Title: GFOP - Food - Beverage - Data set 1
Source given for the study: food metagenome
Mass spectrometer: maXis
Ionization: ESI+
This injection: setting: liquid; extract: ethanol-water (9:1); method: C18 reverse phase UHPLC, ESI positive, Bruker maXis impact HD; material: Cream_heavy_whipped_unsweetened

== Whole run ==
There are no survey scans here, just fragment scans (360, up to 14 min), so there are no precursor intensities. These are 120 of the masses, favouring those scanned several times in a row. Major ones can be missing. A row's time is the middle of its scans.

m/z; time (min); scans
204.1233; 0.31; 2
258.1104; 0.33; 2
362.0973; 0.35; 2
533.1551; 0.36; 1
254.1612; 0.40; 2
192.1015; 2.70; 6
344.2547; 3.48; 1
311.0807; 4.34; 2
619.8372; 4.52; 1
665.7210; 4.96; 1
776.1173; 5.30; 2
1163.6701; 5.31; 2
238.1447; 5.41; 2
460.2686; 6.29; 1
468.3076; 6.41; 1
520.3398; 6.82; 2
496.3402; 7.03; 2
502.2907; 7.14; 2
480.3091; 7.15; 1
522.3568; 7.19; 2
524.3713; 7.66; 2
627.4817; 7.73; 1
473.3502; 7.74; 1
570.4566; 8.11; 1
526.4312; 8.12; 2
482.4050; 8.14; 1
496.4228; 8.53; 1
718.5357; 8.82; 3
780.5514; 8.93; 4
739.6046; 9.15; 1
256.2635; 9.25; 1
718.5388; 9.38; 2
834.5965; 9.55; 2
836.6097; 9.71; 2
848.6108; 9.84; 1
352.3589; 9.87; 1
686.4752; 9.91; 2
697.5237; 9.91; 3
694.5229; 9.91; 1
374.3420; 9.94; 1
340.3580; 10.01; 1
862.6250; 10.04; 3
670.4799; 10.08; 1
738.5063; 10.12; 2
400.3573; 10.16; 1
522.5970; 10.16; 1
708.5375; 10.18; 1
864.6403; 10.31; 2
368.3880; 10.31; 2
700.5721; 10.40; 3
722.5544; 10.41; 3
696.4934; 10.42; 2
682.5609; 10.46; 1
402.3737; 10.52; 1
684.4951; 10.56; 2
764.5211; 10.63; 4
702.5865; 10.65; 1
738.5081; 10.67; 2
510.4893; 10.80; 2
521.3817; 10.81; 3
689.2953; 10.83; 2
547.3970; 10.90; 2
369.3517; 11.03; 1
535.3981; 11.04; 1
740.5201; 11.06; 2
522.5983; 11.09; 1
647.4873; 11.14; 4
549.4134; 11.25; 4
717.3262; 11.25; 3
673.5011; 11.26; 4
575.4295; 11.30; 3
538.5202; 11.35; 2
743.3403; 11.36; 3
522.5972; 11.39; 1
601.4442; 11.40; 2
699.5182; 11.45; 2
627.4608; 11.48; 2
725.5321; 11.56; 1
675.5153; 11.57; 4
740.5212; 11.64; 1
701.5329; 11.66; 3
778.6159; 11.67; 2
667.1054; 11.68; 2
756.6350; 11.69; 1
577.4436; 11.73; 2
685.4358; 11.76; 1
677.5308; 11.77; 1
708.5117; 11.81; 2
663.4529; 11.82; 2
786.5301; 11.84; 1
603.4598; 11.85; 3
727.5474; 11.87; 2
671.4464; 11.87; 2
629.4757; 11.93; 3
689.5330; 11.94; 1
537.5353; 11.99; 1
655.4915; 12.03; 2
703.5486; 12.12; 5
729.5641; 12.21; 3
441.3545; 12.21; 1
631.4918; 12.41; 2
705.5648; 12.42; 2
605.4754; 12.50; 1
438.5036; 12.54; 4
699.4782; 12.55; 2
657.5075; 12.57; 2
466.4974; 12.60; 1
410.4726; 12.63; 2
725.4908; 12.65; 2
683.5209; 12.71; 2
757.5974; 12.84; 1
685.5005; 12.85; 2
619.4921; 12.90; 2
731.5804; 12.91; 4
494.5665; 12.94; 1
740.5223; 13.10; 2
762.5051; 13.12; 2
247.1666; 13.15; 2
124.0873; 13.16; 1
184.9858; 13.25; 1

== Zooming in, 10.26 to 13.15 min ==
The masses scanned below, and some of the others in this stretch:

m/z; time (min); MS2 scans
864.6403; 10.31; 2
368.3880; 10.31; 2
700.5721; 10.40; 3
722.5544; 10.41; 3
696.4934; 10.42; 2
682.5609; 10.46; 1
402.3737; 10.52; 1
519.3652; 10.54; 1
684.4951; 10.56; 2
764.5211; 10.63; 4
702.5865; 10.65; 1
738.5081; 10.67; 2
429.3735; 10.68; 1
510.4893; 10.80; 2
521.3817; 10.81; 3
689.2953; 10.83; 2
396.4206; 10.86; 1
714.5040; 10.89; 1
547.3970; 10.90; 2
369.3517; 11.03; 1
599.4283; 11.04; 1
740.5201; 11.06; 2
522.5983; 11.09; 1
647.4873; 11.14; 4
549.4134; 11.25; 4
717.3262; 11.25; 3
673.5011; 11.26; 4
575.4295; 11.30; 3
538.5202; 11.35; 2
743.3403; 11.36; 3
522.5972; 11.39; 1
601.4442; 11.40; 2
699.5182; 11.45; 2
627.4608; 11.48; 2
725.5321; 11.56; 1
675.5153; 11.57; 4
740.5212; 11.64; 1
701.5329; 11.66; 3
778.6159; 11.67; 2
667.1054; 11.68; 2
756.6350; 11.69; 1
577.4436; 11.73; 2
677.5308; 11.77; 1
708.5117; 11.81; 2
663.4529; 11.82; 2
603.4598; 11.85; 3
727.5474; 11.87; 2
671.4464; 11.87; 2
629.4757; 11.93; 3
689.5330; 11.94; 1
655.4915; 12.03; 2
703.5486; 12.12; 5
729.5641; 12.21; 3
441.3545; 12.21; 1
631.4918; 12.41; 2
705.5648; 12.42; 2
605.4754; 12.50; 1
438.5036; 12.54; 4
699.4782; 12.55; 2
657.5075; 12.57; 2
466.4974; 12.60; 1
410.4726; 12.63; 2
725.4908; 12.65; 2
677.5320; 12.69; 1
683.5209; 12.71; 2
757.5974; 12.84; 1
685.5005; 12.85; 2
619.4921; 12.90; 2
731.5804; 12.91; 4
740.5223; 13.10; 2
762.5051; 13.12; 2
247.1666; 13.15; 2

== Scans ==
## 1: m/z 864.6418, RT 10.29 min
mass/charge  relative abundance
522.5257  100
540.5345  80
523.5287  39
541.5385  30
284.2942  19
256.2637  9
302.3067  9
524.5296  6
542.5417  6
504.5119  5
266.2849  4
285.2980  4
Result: Tentatively the lipid Hex2Cer 34:0;O2 (C46H89NO13, [M+H]+).
Annotated peaks: m/z 256.2637 C16H34NO+ | m/z 266.2849 C18H36N+ | m/z 284.2942 C18H38NO+ | m/z 302.3067 C18H40NO2+ | m/z 522.5257 C34H68NO2+ | m/z 540.5345 C34H70NO3+

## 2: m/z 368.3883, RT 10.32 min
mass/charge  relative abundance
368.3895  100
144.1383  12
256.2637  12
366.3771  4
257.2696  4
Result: [M+H]+ of C24H49NO; a weak lead is N-octylhexadecanamide, CCCCCCCCCCCCCCCC(=O)NCCCCCCCC or something close to it. Likely class: Fatty Acyls.
Annotated peaks: m/z 144.1383 C8H18NO+ | m/z 256.2637 C16H34NO+ | m/z 368.3895 C24H50NO+ (precursor)

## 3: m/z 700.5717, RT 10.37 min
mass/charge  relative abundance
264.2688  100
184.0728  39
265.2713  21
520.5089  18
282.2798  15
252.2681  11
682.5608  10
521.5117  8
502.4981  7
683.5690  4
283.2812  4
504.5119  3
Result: Lipid: HexCer 18:1;O2/16:0 (C40H77NO8, [M+H]+).
Annotated peaks: m/z 252.2681 C17H34N+ | m/z 264.2688 C18H34N+ | m/z 282.2798 C18H36NO+ | m/z 502.4981 C34H64NO+ | m/z 520.5089 C34H66NO2+ | m/z 682.5608 C40H76NO7+ loss of H2O

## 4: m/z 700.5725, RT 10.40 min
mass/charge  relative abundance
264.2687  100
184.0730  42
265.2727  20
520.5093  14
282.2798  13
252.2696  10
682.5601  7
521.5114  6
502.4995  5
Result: [M+H]+ of HexCer 18:1;O2/16:0, C40H77NO8 (rule-based lipid annotation). Double-bond positions are not determined.
Annotated peaks: m/z 252.2696 C17H34N+ | m/z 264.2687 C18H34N+ | m/z 282.2798 C18H36NO+ | m/z 502.4995 C34H64NO+ | m/z 520.5093 C34H66NO2+ | m/z 682.5601 C40H76NO7+ loss of H2O

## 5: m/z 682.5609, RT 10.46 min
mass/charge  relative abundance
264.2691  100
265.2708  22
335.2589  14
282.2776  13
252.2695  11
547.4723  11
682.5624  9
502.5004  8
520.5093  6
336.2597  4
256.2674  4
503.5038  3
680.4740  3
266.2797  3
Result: Appears at about the same time as scan 3, and the two masses fit one molecule, C40H77NO8, as [M+H]+ there and [M+H-H2O]+ here. Tentatively the lipid HexCer 34:1;O2 (C40H77NO8, [M+H-H2O]+). Another ion of the same compound would help confirm this.
Annotated peaks: m/z 252.2695 C17H34N+ | m/z 264.2691 C18H34N+ | m/z 335.2589 C21H35O3+ | m/z 502.5004 C34H64NO+ | m/z 520.5093 C34H66NO2+ | m/z 547.4723 C35H63O4+ | m/z 682.5624 C40H76NO7+ (precursor)

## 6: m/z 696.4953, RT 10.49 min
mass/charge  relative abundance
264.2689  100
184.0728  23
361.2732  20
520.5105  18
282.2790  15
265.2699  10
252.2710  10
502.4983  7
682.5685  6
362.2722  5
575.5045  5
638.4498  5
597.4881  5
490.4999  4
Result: Best ion formula, uncertain: C39H71NO7P+.
Annotated peaks: m/z 184.0728 C5H15NO4P+ | m/z 264.2689 C18H34N+ | m/z 282.2790 C18H36NO+ | m/z 361.2732 C23H37O3+ | m/z 502.4983 C34H64NO+ | m/z 520.5105 C34H66NO2+ | m/z 575.5045 C37H67O4+ | m/z 597.4881 C39H65O4+

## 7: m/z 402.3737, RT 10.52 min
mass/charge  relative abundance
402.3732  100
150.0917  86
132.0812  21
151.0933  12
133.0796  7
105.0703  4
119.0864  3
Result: Likely formula C27H47NO ([M+H]+, ion C27H48NO+).
Structure candidates for C27H47NO [M+H]+, most likely first: N-octadecyl-3-phenylpropanamide, CCCCCCCCCCCCCCCCCCNC(=O)CCc1ccccc1, p=0.18 | CCCCCCCCCCCCCCCCCCNC(=O)c1ccc(CC)cc1 (in silico), p=0.11 | other, p=0.71
Annotated peaks: m/z 105.0703 C8H9+ | m/z 132.0812 C9H10N+ | m/z 150.0917 C9H12NO+ | m/z 402.3732 C27H48NO+ (precursor)

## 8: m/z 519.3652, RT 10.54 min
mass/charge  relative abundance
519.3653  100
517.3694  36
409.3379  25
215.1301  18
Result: The ion is C29H52NaO6+. A better scan would help confirm this.

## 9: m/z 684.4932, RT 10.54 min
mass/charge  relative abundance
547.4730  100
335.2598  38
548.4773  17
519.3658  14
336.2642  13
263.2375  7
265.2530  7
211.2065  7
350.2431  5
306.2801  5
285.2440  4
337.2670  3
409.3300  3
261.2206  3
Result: Likely formula C38H72NO8P ([M+H-H2O]+, ion C38H71NO7P+).
Structure candidates for C38H72NO8P [M+H-H2O]+, most likely first: CCCCCC=CCC=CCCCCCCCC(=O)OC(COC(=O)CCCCCCCCCCCCC)COP(=O)(O)OCCNC, p=0.24 | CCCCCC=CCC=CCCCCCCCC(=O)OCC(COP(=O)(O)OCCNC)OC(=O)CCCCCCCCCCCCC, p=0.16 | other, p=0.60
Annotated peaks: m/z 211.2065 C14H27O+ | m/z 263.2375 C18H31O+ | m/z 265.2530 C18H33O+ | m/z 306.2801 C20H36NO+ | m/z 335.2598 C21H35O3+ | m/z 547.4730 C35H63O4+

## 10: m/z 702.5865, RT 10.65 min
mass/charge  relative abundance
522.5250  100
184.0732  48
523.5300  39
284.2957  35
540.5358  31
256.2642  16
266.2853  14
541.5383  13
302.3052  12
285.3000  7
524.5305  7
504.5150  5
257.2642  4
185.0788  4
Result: Precursor loses C6H10O5 to 540.5358, C6H12O6 to 522.5250.

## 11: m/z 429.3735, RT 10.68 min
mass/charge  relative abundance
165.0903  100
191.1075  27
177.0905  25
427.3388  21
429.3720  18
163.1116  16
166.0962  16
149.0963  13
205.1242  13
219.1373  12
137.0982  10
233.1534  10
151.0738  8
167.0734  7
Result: The ion is C29H49O2+. A better scan would help confirm this.

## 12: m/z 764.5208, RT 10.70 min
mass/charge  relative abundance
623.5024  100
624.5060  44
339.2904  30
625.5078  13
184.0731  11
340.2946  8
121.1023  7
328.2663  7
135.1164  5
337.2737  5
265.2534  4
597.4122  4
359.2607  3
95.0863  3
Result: The ion is C43H75NO8P+.

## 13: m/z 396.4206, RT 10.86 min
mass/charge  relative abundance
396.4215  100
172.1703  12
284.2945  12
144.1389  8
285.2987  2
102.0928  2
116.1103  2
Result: [M+H]+ of C26H53NO; a weak lead is N-octyloctadecanamide, CCCCCCCCCCCCCCCCCC(=O)NCCCCCCCC or something close to it. Likely class: Fatty Acyls.
Structure candidates for C26H53NO [M+H]+, most likely first: N-octyloctadecanamide, CCCCCCCCCCCCCCCCCC(=O)NCCCCCCCC, p=0.12 | N-hexadecyldecanamide, CCCCCCCCCCCCCCCCNC(=O)CCCCCCCCC, p=0.12 | 16-methyl-N-octylheptadecanamide, CCCCCCCCNC(=O)CCCCCCCCCCCCCCC(C)C, p=0.07 | N,N-dioctyldecanamide, CCCCCCCCCC(=O)N(CCCCCCCC)CCCCCCCC, p=0.04 | other, p=0.65
Annotated peaks: m/z 144.1389 C8H18NO+ | m/z 172.1703 C10H22NO+ | m/z 284.2945 C18H38NO+ | m/z 396.4215 C26H54NO+ (precursor)

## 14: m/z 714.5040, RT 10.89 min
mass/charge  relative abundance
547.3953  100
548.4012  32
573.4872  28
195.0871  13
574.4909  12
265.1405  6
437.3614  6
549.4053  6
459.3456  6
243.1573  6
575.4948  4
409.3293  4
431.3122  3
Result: Best ion formula, uncertain: C39H73NO8P+. A better scan would help confirm this.

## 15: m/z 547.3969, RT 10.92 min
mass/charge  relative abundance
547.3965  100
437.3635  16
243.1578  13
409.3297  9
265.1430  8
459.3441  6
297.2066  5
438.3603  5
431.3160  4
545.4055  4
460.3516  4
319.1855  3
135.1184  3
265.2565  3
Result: Best ion formula, uncertain: C31H56NaO6+.
Annotated peaks: m/z 243.1578 C11H24NaO4+ | m/z 265.1430 C15H21O4+ | m/z 297.2066 C17H29O4+ | m/z 409.3297 C23H46NaO4+ | m/z 431.3160 C25H44NaO4+ | m/z 437.3635 C27H49O4+ | m/z 459.3441 C27H48NaO4+ loss of C4H8O2 | m/z 547.3965 C31H56NaO6+ (precursor)

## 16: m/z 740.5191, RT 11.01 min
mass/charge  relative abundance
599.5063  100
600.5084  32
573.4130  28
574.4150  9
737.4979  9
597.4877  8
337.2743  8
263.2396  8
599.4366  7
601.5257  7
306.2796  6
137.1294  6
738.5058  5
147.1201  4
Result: Level 3: PE 36:4 | C41H74NO8P | [M+H]+.
Annotated peaks: m/z 306.2796 C20H36NO+ | m/z 337.2743 C21H37O3+ | m/z 599.5063 C39H67O4+

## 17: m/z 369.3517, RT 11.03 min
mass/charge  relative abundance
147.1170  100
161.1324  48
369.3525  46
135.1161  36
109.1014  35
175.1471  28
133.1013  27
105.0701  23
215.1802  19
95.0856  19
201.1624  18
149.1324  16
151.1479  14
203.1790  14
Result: Tentatively Cholesterol, CC(C)CCCC(C)C1CCC2C3CC=C4CC(O)CCC4(C)C3CCC12C (C27H46O, [M+H-H2O]+).
Structure candidates for C27H46O [M+H-H2O]+, most likely first: Cholesterol, CC(C)CCCC(C)C1CCC2C3CC=C4CC(O)CCC4(C)C3CCC12C, p=0.59 | other, p=0.41
Annotated peaks: m/z 95.0856 C7H11+ | m/z 105.0701 C8H9+ | m/z 109.1014 C8H13+ | m/z 133.1013 C10H13+ | m/z 147.1170 C11H15+ | m/z 149.1324 C11H17+ | m/z 151.1479 C11H19+ | m/z 161.1324 C12H17+ | m/z 203.1790 C15H23+ | m/z 215.1802 C16H23+ | m/z 369.3525 C27H45+ (precursor)

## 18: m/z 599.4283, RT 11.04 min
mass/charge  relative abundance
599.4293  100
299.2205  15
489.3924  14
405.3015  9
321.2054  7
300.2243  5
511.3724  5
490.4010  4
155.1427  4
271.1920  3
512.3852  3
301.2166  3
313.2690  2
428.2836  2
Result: Best ion formula, uncertain: C35H60NaO6+.
Annotated peaks: m/z 155.1427 C10H19O+ | m/z 271.1920 C15H27O4+ | m/z 299.2205 C15H32NaO4+ | m/z 301.2166 C20H29O2+ | m/z 405.3015 C25H41O4+ | m/z 489.3924 C29H54NaO4+ | m/z 599.4293 C35H60NaO6+ (precursor)

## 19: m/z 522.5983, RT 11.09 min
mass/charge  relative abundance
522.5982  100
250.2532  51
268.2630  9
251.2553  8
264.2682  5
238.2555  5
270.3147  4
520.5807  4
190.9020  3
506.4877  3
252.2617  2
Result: The ion is C36H76N+.

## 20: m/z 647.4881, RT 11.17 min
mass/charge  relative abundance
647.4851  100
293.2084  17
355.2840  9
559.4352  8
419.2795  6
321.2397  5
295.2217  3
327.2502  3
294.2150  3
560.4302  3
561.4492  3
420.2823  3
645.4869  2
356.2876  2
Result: Best ion formula, uncertain: C37H68NaO7+.
Annotated peaks: m/z 293.2084 C16H30NaO3+ | m/z 321.2397 C18H34NaO3+ | m/z 327.2502 C17H36NaO4+ | m/z 419.2795 C23H40NaO5+ | m/z 561.4492 C33H62NaO5+ loss of C4H6O2 | m/z 647.4851 C37H68NaO7+ (precursor)

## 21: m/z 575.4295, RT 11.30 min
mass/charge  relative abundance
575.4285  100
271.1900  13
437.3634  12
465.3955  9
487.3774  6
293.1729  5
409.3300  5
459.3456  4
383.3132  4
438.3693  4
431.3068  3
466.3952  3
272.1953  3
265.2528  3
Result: Likely formula C33H60O6 ([M+Na]+, ion C33H60NaO6+).
Annotated peaks: m/z 265.2528 C18H33O+ | m/z 271.1900 C15H27O4+ | m/z 293.1729 C15H26NaO4+ | m/z 383.3132 C21H44NaO4+ | m/z 409.3300 C23H46NaO4+ | m/z 437.3634 C27H49O4+ | m/z 459.3456 C27H48NaO4+ | m/z 465.3955 C29H53O4+ | m/z 575.4285 C33H60NaO6+ (precursor)

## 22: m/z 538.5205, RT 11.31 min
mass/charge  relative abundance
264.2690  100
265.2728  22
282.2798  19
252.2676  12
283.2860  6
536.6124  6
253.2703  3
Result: Lipid: Cer 18:1;O2/16:0 (C34H67NO3, [M+H]+). Double-bond positions are not determined.
Annotated peaks: m/z 264.2690 C18H34N+ | m/z 282.2798 C18H36NO+

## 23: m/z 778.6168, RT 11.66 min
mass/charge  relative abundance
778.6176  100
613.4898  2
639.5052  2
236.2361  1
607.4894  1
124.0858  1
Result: Probably HexCer 38:1;O2, C44H85NO8, as [M+Na]+.
Annotated peaks: m/z 236.2361 C14H31NNa+ | m/z 607.4894 C35H68NaO6+ | m/z 778.6176 C44H85NNaO8+ (precursor)

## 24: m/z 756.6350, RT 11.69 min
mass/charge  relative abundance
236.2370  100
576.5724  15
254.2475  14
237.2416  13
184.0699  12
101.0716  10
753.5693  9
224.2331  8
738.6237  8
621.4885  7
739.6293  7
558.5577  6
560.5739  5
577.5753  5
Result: Comes out with scan 23, and together they fit one molecule, C44H85NO8, as [M+Na]+ there and [M+H]+ here. Tentatively the lipid HexCer 38:1;O2 (C44H85NO8, [M+H]+). Another ion of the same compound would help confirm this.
Annotated peaks: m/z 236.2370 C16H30N+ | m/z 254.2475 C16H32NO+ | m/z 576.5724 C38H74NO2+ | m/z 738.6237 C44H84NO7+ loss of H2O

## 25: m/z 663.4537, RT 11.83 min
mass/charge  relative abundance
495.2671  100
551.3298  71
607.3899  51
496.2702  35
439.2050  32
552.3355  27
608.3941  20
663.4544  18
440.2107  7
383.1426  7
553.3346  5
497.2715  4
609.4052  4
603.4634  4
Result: C42H63O4P, seen as [M+H]+. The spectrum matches Tris(2,4-di-tert-butylphenyl)phosphate, CC(C)(C)c1ccc(OP(=O)(Oc2ccc(C(C)(C)C)cc2C(C)(C)C)Oc2ccc(C(C)(C)C)cc2C(C)(C)C)c(C(C)(C)C)c1 (MSI level 2).
Annotated peaks: m/z 383.1426 C22H24O4P+ | m/z 439.2050 C26H32O4P+ | m/z 495.2671 C30H40O4P+ | m/z 551.3298 C34H48O4P+ | m/z 607.3899 C38H56O4P+ loss of C4H8 | m/z 663.4544 C42H64O4P+ (precursor)

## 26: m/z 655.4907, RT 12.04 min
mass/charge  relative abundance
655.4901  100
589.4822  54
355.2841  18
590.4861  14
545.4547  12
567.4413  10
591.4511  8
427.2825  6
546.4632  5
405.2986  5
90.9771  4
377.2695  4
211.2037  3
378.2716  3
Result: Likely formula C39H68O6 ([M+Na]+, ion C39H68NaO6+).
Annotated peaks: m/z 377.2695 C23H37O4+ | m/z 405.2986 C23H42NaO4+ | m/z 427.2825 C25H40NaO4+ | m/z 545.4547 C33H62NaO4+ | m/z 655.4901 C39H68NaO6+ (precursor)

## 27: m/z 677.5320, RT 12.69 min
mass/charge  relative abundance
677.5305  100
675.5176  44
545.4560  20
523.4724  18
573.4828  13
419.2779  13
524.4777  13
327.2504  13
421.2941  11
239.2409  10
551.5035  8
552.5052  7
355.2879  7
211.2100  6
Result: Best ion formula, uncertain: C39H74NaO7+.

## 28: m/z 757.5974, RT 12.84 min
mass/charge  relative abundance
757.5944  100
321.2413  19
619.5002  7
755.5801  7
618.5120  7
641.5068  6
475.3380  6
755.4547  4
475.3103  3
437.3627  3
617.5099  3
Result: Best ion formula, uncertain: C45H82NaO7+.

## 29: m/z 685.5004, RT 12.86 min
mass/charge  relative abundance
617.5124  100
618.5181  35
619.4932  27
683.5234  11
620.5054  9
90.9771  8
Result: Ranked ion formulas (unconfirmed): C46H69O2S+, score 0.09.

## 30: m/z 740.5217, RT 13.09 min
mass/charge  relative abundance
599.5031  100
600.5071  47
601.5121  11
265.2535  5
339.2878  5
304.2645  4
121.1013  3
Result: [M+H]+ of PE 36:4, C41H74NO8P (rule-based lipid annotation). Sum composition; the individual chains are not resolved.
Annotated peaks: m/z 265.2535 C18H33O+ | m/z 304.2645 C20H34NO+ | m/z 599.5031 C39H67O4+

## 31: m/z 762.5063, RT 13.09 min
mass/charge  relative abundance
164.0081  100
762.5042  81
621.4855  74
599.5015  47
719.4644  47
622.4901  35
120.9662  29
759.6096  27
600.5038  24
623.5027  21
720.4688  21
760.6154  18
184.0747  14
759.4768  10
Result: Comes out with scan 30, and the two masses fit one molecule, C41H74NO8P, as [M+H]+ there and [M+Na]+ here. That would make the ion C41H74NNaO8P+.
Annotated peaks: m/z 164.0081 C2H8NNaO4P+ | m/z 184.0747 C5H15NO4P+ | m/z 599.5015 C37H68NaO4+ | m/z 621.4855 C39H66NaO4+ | m/z 719.4644 C39H69NaO8P+ loss of C2H5N | m/z 762.5042 C41H74NNaO8P+ (precursor)

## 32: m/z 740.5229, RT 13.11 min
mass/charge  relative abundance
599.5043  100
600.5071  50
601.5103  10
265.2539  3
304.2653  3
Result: [M+H]+ of PE 36:4, C41H74NO8P (rule-based lipid annotation).
Annotated peaks: m/z 599.5043 C39H67O4+

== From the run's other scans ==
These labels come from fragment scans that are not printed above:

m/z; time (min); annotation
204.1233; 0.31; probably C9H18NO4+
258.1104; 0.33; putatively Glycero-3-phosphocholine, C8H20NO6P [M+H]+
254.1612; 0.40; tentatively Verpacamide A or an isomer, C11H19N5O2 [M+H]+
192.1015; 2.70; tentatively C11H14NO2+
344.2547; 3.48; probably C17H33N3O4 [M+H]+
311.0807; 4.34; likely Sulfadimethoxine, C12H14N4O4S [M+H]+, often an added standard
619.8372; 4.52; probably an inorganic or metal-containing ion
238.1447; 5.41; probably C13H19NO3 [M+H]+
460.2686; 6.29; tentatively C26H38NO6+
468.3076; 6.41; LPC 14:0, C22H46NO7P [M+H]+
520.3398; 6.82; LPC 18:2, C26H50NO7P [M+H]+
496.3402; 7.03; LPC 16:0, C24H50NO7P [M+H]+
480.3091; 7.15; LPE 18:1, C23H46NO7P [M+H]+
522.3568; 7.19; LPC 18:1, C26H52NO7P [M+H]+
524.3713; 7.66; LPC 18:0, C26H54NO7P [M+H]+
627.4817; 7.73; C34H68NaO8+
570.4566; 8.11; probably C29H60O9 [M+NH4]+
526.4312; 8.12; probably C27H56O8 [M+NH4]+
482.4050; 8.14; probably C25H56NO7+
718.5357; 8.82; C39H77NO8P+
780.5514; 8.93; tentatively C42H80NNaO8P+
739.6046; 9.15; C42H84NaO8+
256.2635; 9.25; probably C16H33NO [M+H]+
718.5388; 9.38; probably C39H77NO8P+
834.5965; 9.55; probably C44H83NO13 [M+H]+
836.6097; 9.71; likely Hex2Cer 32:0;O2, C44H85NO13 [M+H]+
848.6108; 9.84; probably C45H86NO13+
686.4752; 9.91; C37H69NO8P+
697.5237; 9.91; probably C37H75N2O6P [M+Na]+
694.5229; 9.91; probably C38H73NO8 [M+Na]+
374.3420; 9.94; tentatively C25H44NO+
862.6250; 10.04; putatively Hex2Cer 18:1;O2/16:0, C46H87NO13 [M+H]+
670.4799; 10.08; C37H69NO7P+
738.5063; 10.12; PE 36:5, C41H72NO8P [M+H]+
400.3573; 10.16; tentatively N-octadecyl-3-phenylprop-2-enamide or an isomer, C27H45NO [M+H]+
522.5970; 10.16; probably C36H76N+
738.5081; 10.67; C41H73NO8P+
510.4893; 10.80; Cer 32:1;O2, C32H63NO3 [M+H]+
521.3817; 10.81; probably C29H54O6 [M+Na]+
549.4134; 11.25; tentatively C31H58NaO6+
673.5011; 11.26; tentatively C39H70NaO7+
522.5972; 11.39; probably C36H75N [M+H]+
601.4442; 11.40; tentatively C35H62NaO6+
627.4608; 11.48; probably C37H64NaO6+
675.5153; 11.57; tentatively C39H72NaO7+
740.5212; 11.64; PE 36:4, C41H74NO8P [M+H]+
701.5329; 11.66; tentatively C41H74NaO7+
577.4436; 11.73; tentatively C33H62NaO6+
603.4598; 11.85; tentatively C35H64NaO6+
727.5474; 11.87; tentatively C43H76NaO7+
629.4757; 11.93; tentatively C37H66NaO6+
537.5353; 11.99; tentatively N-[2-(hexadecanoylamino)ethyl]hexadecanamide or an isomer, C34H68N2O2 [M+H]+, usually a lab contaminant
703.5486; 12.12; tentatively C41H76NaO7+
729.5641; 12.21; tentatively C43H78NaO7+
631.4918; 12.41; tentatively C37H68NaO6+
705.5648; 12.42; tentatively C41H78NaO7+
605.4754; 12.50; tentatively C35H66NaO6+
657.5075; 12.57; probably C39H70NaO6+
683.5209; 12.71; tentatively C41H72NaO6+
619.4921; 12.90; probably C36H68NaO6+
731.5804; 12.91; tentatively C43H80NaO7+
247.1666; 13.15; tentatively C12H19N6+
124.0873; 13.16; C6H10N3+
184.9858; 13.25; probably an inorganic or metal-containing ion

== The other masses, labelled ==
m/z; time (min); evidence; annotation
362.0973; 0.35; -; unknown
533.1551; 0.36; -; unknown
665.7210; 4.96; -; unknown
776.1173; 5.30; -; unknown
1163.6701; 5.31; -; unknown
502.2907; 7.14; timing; probably [M+Na]+ of the molecule that gives 480.3091 (LPE 18:1)
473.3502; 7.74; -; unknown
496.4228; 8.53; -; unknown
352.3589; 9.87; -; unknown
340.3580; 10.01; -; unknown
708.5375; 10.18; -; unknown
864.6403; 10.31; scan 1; tentatively Hex2Cer 34:0;O2, C46H89NO13 [M+H]+
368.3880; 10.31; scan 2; tentatively N-octylhexadecanamide or an isomer, C24H49NO [M+H]+, usually a lab contaminant
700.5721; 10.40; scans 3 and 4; HexCer 18:1;O2/16:0, C40H77NO8 [M+H]+
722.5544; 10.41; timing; probably [M+Na]+ of the molecule that gives 700.5721 (HexCer 18:1;O2/16:0)
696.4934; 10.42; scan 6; tentatively C39H71NO7P+
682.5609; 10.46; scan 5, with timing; probably [M+H-H2O]+ of the molecule that gives 700.5721 (HexCer 18:1;O2/16:0)
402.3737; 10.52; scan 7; probably C27H47NO [M+H]+
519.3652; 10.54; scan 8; probably C29H52NaO6+
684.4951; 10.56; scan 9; probably C38H72NO8P [M+H-H2O]+
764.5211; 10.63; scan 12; probably C43H75NO8P+
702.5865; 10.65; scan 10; unknown
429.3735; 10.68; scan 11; probably C29H49O2+
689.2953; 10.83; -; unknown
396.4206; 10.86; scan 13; tentatively N-octyloctadecanamide or an isomer, C26H53NO [M+H]+, usually a lab contaminant
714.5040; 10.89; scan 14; tentatively C39H73NO8P+
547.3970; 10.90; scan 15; tentatively C31H56NaO6+
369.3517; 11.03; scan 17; tentatively Cholesterol, C27H46O [M+H-H2O]+
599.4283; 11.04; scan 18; tentatively C35H60NaO6+
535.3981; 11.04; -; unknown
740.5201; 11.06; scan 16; PE 36:4, C41H74NO8P [M+H]+
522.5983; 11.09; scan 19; probably C36H76N+
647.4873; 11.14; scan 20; tentatively C37H68NaO7+
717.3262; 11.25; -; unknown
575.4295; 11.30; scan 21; probably C33H60O6 [M+Na]+
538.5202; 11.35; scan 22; Cer 18:1;O2/16:0, C34H67NO3 [M+H]+
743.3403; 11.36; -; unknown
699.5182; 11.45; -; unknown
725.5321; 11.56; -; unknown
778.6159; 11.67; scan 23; likely HexCer 38:1;O2, C44H85NO8 [M+Na]+
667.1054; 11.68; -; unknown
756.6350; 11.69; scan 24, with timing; probably [M+H]+ of the molecule that gives 778.6159 (likely HexCer 38:1;O2)
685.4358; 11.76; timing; probably [M+Na]+ of the molecule that gives 663.4529 (putatively Tris(2,4-di-tert-butylphenyl)phosphate), usually a lab contaminant
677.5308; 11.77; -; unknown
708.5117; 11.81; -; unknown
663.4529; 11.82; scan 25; putatively Tris(2,4-di-tert-butylphenyl)phosphate, C42H63O4P [M+H]+, usually a lab contaminant
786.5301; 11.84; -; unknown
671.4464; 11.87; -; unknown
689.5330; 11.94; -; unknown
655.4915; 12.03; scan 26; probably C39H68O6 [M+Na]+
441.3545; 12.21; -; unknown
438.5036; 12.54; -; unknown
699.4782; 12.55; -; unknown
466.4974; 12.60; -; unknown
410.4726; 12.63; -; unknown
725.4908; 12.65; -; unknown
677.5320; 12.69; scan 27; tentatively C39H74NaO7+
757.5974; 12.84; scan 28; tentatively C45H82NaO7+
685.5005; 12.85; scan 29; unknown
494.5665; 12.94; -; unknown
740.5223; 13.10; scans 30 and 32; PE 36:4, C41H74NO8P [M+H]+
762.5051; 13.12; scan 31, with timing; probably [M+Na]+ of the molecule that gives 740.5223 (PE 36:4)

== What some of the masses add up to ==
- At 7.15 min, 2 masses probably come from one molecule, LPE 18:1 (C23H46NO7P): 480.3091 [M+H]+ and 502.2907 [M+Na]+.
- At 10.40 min, 3 masses probably come from one molecule, HexCer 18:1;O2/16:0 (C40H77NO8): 700.5721 [M+H]+, 722.5544 [M+Na]+ and 682.5609 [M+H-H2O]+.
- At 11.67 min, 2 masses probably come from one molecule, likely HexCer 38:1;O2 (C44H85NO8): 778.6159 [M+Na]+ and 756.6350 [M+H]+.
- At 11.82 min, 2 masses probably come from one molecule, putatively Tris(2,4-di-tert-butylphenyl)phosphate (C42H63O4P), usually a lab contaminant: 663.4529 [M+H]+ and 685.4358 [M+Na]+.
- At 13.10 min, 2 masses probably come from one molecule, PE 36:4 (C41H74NO8P): 740.5223 [M+H]+ and 762.5051 [M+Na]+.